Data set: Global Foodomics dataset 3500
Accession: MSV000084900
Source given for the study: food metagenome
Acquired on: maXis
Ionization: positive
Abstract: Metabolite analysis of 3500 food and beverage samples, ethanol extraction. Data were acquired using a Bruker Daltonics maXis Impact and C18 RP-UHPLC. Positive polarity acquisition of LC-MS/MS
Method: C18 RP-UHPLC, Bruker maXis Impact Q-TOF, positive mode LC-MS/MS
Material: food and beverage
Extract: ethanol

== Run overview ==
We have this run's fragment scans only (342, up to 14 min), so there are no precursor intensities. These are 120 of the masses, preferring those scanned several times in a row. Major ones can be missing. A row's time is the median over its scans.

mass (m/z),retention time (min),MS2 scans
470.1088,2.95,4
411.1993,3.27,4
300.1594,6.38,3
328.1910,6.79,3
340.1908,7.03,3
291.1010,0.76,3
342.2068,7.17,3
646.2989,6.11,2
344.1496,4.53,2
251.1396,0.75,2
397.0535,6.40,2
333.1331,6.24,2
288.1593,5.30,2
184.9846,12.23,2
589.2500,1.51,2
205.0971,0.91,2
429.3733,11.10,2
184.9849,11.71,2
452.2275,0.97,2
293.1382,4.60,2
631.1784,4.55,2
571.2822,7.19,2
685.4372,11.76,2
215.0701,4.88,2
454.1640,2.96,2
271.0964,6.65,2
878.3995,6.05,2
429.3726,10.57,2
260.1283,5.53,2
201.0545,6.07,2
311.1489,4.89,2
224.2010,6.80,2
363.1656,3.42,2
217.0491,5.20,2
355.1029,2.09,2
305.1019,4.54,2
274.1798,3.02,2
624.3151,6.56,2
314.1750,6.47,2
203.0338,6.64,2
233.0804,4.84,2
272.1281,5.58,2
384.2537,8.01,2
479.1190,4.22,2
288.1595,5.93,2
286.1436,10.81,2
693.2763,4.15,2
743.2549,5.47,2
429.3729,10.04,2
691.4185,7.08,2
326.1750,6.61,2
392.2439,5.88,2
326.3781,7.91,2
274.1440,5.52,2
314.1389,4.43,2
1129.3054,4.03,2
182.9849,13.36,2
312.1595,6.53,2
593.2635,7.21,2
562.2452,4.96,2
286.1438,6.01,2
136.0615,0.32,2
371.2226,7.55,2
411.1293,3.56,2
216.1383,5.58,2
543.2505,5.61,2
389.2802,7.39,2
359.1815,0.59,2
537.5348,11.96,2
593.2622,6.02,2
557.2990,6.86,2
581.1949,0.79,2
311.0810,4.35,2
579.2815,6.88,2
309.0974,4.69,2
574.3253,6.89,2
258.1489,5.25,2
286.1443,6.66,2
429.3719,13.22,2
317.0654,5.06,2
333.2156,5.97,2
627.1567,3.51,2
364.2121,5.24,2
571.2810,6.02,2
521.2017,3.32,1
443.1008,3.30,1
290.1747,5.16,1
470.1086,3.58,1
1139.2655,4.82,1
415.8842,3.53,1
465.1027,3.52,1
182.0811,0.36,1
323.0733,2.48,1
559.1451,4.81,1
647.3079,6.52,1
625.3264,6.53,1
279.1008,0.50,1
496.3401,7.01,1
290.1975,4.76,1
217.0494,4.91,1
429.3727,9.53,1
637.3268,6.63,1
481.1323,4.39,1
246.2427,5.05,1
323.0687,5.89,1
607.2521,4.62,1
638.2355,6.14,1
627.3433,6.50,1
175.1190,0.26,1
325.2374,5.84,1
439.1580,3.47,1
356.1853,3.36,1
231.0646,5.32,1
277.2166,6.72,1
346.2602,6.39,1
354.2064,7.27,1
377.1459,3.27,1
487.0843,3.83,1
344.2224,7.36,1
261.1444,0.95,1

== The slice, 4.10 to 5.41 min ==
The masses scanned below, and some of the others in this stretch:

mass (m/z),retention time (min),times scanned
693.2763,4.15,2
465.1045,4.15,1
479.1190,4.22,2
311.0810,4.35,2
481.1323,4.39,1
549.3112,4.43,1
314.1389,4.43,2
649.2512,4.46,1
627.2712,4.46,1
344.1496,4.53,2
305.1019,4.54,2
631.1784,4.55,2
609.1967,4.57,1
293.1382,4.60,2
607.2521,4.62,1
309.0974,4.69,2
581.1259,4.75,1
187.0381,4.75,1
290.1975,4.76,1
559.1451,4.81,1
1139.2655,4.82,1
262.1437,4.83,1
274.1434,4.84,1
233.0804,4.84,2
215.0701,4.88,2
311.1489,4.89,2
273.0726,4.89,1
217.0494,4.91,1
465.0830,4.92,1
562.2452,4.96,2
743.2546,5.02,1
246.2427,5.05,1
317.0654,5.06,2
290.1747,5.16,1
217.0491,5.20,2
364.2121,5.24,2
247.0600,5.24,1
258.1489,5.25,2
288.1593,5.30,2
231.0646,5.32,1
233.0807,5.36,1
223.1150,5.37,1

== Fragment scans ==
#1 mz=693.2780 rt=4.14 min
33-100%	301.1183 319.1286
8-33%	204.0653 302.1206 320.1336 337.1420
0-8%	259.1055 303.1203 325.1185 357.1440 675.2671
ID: Fragment formulas: 319.1286 C16H19N2O5+, 301.1183 C16H17N2O4+, 204.0653 C11H10NO3+. Ion C35H41N4O11+, likely [M+H]+ of C35H40N4O11; structure open. Class: Tetrapyrroles and derivatives.
Ranked candidates for C35H40N4O11 [M+H]+: 0.11 COC(=O)C1C(=O)c2c([nH]c(Cc3[nH]c(C=O)c(C)c3CCO)c2C)C1c1[nH]c(C=C2NC(=O)C(C(O)CO)=C2CO)c(C)c1CCC(=O)O (in silico); 0.89 other

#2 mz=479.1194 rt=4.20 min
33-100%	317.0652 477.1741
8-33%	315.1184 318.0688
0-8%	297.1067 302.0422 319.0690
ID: Ion formula C22H23O12+; adduct and structure open. Class: Flavonoids.

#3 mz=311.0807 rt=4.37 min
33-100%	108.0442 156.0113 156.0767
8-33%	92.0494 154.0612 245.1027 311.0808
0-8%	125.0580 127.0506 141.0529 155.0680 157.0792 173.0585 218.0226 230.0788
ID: Assigned product ions: 156.0767 C6H10N3O2+, 156.0113 C6H6NO2S+, 108.0442 C6H6NO+. Likely Sulfadimethoxine, COc1cc(NS(=O)(=O)c2ccc(N)cc2)nc(OC)n1 (C12H14N4O4S, [M+H]+).
Ranked candidates for C12H14N4O4S [M+H]+: 0.79 Sulfadimethoxine, COc1cc(NS(=O)(=O)c2ccc(N)cc2)nc(OC)n1; 0.09 sulphamoprine, COc1cc(OC)nc(NS(=O)(=O)c2ccc(N)cc2)n1; 0.05 Sulfadoxine, COc1ncnc(NS(=O)(=O)c2ccc(N)cc2)c1OC; 0.07 other

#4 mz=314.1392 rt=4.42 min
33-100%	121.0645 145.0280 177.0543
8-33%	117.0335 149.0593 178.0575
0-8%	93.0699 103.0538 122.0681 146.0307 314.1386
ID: Level 2: feruloyltyramine | C18H19NO4 | [M+H]+ | COc1cc(C=CC(=O)NCCc2ccc(O)cc2)ccc1O

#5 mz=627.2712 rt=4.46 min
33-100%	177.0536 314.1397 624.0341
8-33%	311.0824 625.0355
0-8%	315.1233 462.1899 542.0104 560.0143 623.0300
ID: Comes out with scan 4, and the two masses fit one molecule, C18H19NO4, as [M+H]+ there and [2M+H]+ here. So this ion is probably C36H39N2O8+.

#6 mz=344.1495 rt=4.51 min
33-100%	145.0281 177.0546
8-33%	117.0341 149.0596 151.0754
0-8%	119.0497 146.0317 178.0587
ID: Assigned ions: 177.0546 C10H9O3+, 151.0754 C9H11O2+, 149.0596 C9H9O2+, 145.0281 C9H5O2+, 119.0497 C8H7O+, 117.0341 C8H5O+. n-feruloyl-3-methoxytyramine, C19H21NO5, [M+H]+, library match (level 2). SMILES COc1cc(C=CC(O)=NCCc2ccc(O)c(OC)c2)ccc1O

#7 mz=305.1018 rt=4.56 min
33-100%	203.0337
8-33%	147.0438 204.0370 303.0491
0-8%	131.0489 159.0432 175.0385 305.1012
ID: Fragment formulas: 203.0337 C11H7O4+, 175.0385 C10H7O3+, 159.0432 C10H7O2+, 147.0438 C9H7O2+, 131.0489 C9H7O+. Neutral formula C16H16O6 ([M+H]+); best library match Oxypeucedanin, SMILES CC(C)(O)C(O)COc1c2ccoc2cc2oc(=O)ccc12. Class: Phenylpropanoids and polyketides / Coumarins and derivatives.

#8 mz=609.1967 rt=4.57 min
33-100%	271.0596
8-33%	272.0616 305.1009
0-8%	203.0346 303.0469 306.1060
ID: Peaks explained: 305.1009 C16H17O6+, 271.0596 C15H11O5+. Ion formula probably C32H33O12+.

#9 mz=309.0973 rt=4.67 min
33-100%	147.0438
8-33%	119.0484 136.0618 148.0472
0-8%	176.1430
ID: Precursor loses C6H10O5 to 147.0438. Fragment formulas: 147.0438 C9H7O2+, 119.0484 C8H7O+. [M+H-H2O]+ of C15H18O8; a weak lead is O=C(C=Cc1ccc(O)cc1)OC1C(O)OC(CO)C(O)C1O or something close to it. Class: Cinnamic acids and derivatives.

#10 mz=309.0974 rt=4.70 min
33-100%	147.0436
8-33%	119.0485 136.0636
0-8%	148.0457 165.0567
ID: Precursor loses C6H10O5 to 147.0436. Fragment formulas: 147.0436 C9H7O2+, 119.0485 C8H7O+. [M+H-H2O]+ of C15H18O8; a weak lead is O=C(C=Cc1ccc(O)cc1)OC1C(O)OC(CO)C(O)C1O or something close to it. Class: Cinnamic acids and derivatives.

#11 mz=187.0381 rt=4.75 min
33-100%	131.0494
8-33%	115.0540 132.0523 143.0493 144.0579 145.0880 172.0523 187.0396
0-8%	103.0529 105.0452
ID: Fragment formulas: 143.0493 C10H7O+, 131.0494 C9H7O+, 115.0540 C9H7+. Ion C11H7O3+, likely [M+H]+ of C11H6O3; structure open.

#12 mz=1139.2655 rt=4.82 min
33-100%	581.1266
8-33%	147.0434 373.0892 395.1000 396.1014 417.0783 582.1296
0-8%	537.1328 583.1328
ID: Ion formula C54H52NaO26+; adduct and structure open. This ion alone may not settle the call. Much of the strong signal is not assigned to this ion.

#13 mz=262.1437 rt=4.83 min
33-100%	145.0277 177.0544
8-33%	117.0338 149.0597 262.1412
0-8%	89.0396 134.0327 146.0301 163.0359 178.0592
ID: Assigned ions: 177.0544 C10H9O3+, 149.0597 C9H9O2+, 145.0277 C9H5O2+. Ion formula C15H20NO3+; adduct and structure open.

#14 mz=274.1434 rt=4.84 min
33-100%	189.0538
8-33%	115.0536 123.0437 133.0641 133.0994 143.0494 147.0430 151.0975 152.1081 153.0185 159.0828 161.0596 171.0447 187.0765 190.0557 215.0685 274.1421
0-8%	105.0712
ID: Precursor loses C3H9N to 215.0685. Ranked ion formulas (unconfirmed): C16H20NO3+, score 0.78. If right, neutral C16H19NO3, [M+H]+. Assuming C16H20NO3+: peaks explained: 189.0538 C11H9O3+, 147.0430 C9H7O2+. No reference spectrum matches.

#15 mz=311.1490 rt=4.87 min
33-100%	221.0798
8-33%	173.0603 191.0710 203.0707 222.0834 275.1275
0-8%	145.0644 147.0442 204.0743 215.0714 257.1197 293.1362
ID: Ranked ion formulas (unconfirmed): C16H23O6+, score 0.78. If right, neutral C16H22O6, [M+H]+. Assuming C16H23O6+: fragment formulas: 275.1275 C16H19O4+, 221.0798 C12H13O4+, 191.0710 C11H11O3+, 147.0442 C9H7O2+. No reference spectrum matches.

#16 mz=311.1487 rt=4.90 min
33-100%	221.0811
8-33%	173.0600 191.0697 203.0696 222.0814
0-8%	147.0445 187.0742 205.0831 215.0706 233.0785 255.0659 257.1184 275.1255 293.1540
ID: Ranked ion formulas (unconfirmed): C16H23O6+, score 0.36. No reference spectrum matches.

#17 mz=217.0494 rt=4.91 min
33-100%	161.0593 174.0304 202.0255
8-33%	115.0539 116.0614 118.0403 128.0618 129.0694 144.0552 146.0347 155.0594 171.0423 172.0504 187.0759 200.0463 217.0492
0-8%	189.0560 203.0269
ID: Assigned ions: 161.0593 C10H9O2+, 115.0539 C9H7+. [M+H]+ of C12H8O4; a weak lead is Bergapten, COc1c2ccoc2cc2oc(=O)ccc12 or something close to it. Class: Coumarins and derivatives.
Ranked candidates for C12H8O4 [M+H]+: 0.42 Bergapten, COc1c2ccoc2cc2oc(=O)ccc12; 0.06 methoxsalen, COc1c2occc2cc2ccc(=O)oc12; 0.06 4-methoxyfuro[2,3-f]chromen-7-one, COc1cc2oc(=O)ccc2c2occc12; 0.46 other

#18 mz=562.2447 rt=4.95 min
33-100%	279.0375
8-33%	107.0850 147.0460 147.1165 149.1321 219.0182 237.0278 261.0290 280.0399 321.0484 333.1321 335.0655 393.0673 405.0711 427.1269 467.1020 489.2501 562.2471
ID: By mass alone: 149.1321 C11H17+, 147.1165 C11H15+, 107.0850 C8H11+. Formula: undetermined. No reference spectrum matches.

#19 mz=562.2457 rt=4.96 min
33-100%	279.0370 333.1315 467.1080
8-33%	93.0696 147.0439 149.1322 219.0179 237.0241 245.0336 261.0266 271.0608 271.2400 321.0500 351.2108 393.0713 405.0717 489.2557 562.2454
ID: By mass alone: 149.1322 C11H17+, 93.0696 C7H9+. Formula: undetermined. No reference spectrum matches.

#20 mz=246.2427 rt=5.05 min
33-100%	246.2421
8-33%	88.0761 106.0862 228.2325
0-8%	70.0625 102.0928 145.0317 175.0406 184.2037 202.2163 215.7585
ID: Ion formula C14H32NO2+; adduct and structure open.

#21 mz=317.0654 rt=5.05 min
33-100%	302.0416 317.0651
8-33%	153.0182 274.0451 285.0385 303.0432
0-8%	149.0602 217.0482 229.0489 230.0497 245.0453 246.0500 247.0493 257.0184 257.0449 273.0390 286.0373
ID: Fragments: 285.0385 C15H9O6+, 153.0182 C7H5O4+. Ion formula C16H13O7+; adduct and structure open. Class: Flavonoids.

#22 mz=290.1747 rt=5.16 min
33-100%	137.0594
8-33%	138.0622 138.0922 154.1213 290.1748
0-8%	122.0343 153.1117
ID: Ion formula C17H24NO3+; adduct and structure open. This scan alone may not settle the call.

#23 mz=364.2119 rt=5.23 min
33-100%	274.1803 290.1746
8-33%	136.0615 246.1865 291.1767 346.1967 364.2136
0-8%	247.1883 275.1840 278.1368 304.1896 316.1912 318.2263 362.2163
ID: Assigned ions: 316.1912 C19H26NO3+, 290.1746 C17H24NO3+, 274.1803 C17H24NO2+. Ion formula probably C20H30NO5+.

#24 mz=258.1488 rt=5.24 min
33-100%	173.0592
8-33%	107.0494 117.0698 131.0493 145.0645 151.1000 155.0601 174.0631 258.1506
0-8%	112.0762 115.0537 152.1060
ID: Assigned ions: 173.0592 C11H9O2+, 145.0645 C10H9O+, 117.0698 C9H9+. Ion formula C16H20NO2+; adduct and structure open.

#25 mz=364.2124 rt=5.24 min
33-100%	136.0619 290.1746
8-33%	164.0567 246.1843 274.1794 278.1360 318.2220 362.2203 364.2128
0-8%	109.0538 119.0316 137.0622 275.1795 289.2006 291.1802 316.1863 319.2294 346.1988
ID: Assigned ions: 290.1746 C17H24NO3+, 274.1794 C17H24NO2+. Ion formula probably C20H30NO5+.

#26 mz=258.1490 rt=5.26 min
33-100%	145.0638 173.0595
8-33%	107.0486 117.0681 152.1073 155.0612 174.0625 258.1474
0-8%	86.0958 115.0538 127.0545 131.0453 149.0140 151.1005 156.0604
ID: Peaks explained: 173.0595 C11H9O2+, 145.0638 C10H9O+, 107.0486 C7H7O+. [M+H]+ of C16H19NO2; best candidate, uncertain: Coumaperine, O=C(C=CC=Cc1ccc(O)cc1)N1CCCCC1.
Ranked candidates for C16H19NO2 [M+H]+: 0.51 Coumaperine, O=C(C=CC=Cc1ccc(O)cc1)N1CCCCC1; 0.05 5-(3-hydroxyphenyl)-1-piperidin-1-ylpenta-2,4-dien-1-one, O=C(C=CC=Cc1cccc(O)c1)N1CCCCC1; 0.44 other

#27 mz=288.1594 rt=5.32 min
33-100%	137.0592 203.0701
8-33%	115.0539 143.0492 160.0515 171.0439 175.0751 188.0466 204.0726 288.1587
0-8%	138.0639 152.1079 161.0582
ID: Assigned product ions: 203.0701 C12H11O3+, 175.0751 C11H11O2+, 171.0439 C11H7O2+, 143.0492 C10H7O+, 137.0592 C8H9O2+, 115.0539 C9H7+. Ion formula C17H22NO3+; adduct and structure open. Class: Phenols.

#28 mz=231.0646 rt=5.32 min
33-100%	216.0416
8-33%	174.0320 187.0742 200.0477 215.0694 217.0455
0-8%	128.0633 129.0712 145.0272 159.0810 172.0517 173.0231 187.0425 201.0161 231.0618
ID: Precursor loses CO2 to 187.0742. Ion formula C13H11O4+; adduct and structure open. This scan alone may not settle the call.
Ranked candidates: 0.22 O=C1OCC2C1Cc1cc3c(cc1C2O)OCO3 as [M+H-H2O]+; 0.06 O=C1OCC2Cc3cc4c(cc3C=C12)OCO4 as [M+H]+ (in silico); 0.72 other

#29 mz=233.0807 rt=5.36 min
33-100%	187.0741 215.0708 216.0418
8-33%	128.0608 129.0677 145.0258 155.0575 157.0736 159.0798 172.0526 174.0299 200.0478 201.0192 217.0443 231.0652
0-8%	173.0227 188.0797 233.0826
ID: Precursor loses H2O to 215.0708, CH2O2 to 187.0741, C2H2O3 to 159.0798. Ion formula probably C13H13O4+. The call may need more than this one scan.

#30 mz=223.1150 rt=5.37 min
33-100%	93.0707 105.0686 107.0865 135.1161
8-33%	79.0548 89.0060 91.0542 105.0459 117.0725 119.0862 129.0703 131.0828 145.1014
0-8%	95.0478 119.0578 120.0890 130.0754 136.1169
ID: By mass alone: 145.1014 C11H13+, 91.0542 C7H7+. Formula: undetermined. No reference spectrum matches.

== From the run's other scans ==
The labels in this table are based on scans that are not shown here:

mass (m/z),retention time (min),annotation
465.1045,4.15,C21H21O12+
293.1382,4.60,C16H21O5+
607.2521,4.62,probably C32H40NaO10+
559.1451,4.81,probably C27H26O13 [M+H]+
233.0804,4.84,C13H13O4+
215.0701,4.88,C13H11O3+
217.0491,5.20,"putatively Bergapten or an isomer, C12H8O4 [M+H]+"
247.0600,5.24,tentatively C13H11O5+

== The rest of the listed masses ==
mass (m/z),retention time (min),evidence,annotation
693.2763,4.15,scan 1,probably C35H40N4O11 [M+H]+
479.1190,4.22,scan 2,C22H23O12+
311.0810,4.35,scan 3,"likely Sulfadimethoxine, C12H14N4O4S [M+H]+, often an added standard"
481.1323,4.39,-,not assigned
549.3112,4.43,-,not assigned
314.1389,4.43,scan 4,"putatively feruloyltyramine, C18H19NO4 [M+H]+"
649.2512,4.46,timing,probably [2M+Na]+ of the molecule that gives 314.1389 (putatively feruloyltyramine)
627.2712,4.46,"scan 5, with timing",probably [2M+H]+ of the molecule that gives 314.1389 (putatively feruloyltyramine)
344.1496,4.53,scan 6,"putatively n-feruloyl-3-methoxytyramine, C19H21NO5 [M+H]+"
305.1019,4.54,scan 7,"putatively Oxypeucedanin, C16H16O6 [M+H]+"
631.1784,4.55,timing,probably [2M+Na]+ of the molecule that gives 305.1019 (putatively Oxypeucedanin)
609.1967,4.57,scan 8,tentatively C32H33O12+
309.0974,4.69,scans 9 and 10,"tentatively O=C(C=Cc1ccc(O)cc1)OC1C(O)OC(CO)C(O)C1O or an isomer, C15H18O8 [M+H-H2O]+"
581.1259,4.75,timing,probably [M+Na]+ of the molecule that gives 559.1451 (C27H26O13)
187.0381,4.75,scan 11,probably C11H6O3 [M+H]+
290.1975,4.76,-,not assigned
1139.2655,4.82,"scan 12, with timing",probably [2M+Na]+ of the molecule that gives 559.1451 (C27H26O13)
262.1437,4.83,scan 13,C15H20NO3+
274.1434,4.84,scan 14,not assigned
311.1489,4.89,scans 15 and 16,not assigned
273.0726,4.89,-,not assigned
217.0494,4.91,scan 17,"tentatively Bergapten or an isomer, C12H8O4 [M+H]+"
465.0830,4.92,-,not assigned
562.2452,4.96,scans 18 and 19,not assigned
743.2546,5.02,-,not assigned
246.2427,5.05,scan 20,C14H32NO2+
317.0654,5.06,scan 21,C16H13O7+
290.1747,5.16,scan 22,probably C17H24NO3+
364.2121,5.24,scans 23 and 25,tentatively C20H30NO5+
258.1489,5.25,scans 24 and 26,"tentatively Coumaperine, C16H19NO2 [M+H]+"
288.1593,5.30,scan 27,C17H22NO3+
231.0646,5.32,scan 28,probably C13H11O4+
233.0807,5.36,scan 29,tentatively C13H13O4+
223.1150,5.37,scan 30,not assigned

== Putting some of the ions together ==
- At 4.43 min, 3 masses probably come from one molecule, putatively feruloyltyramine (C18H19NO4): 314.1389 [M+H]+, 627.2712 [2M+H]+ and 649.2512 [2M+Na]+.
- At 4.54 min, 2 masses probably come from one molecule, putatively Oxypeucedanin (C16H16O6): 305.1019 [M+H]+ and 631.1784 [2M+Na]+.
- At 4.81 min, 3 masses probably come from one molecule, C27H26O13: 559.1451 [M+H]+, 581.1259 [M+Na]+ and 1139.2655 [2M+Na]+.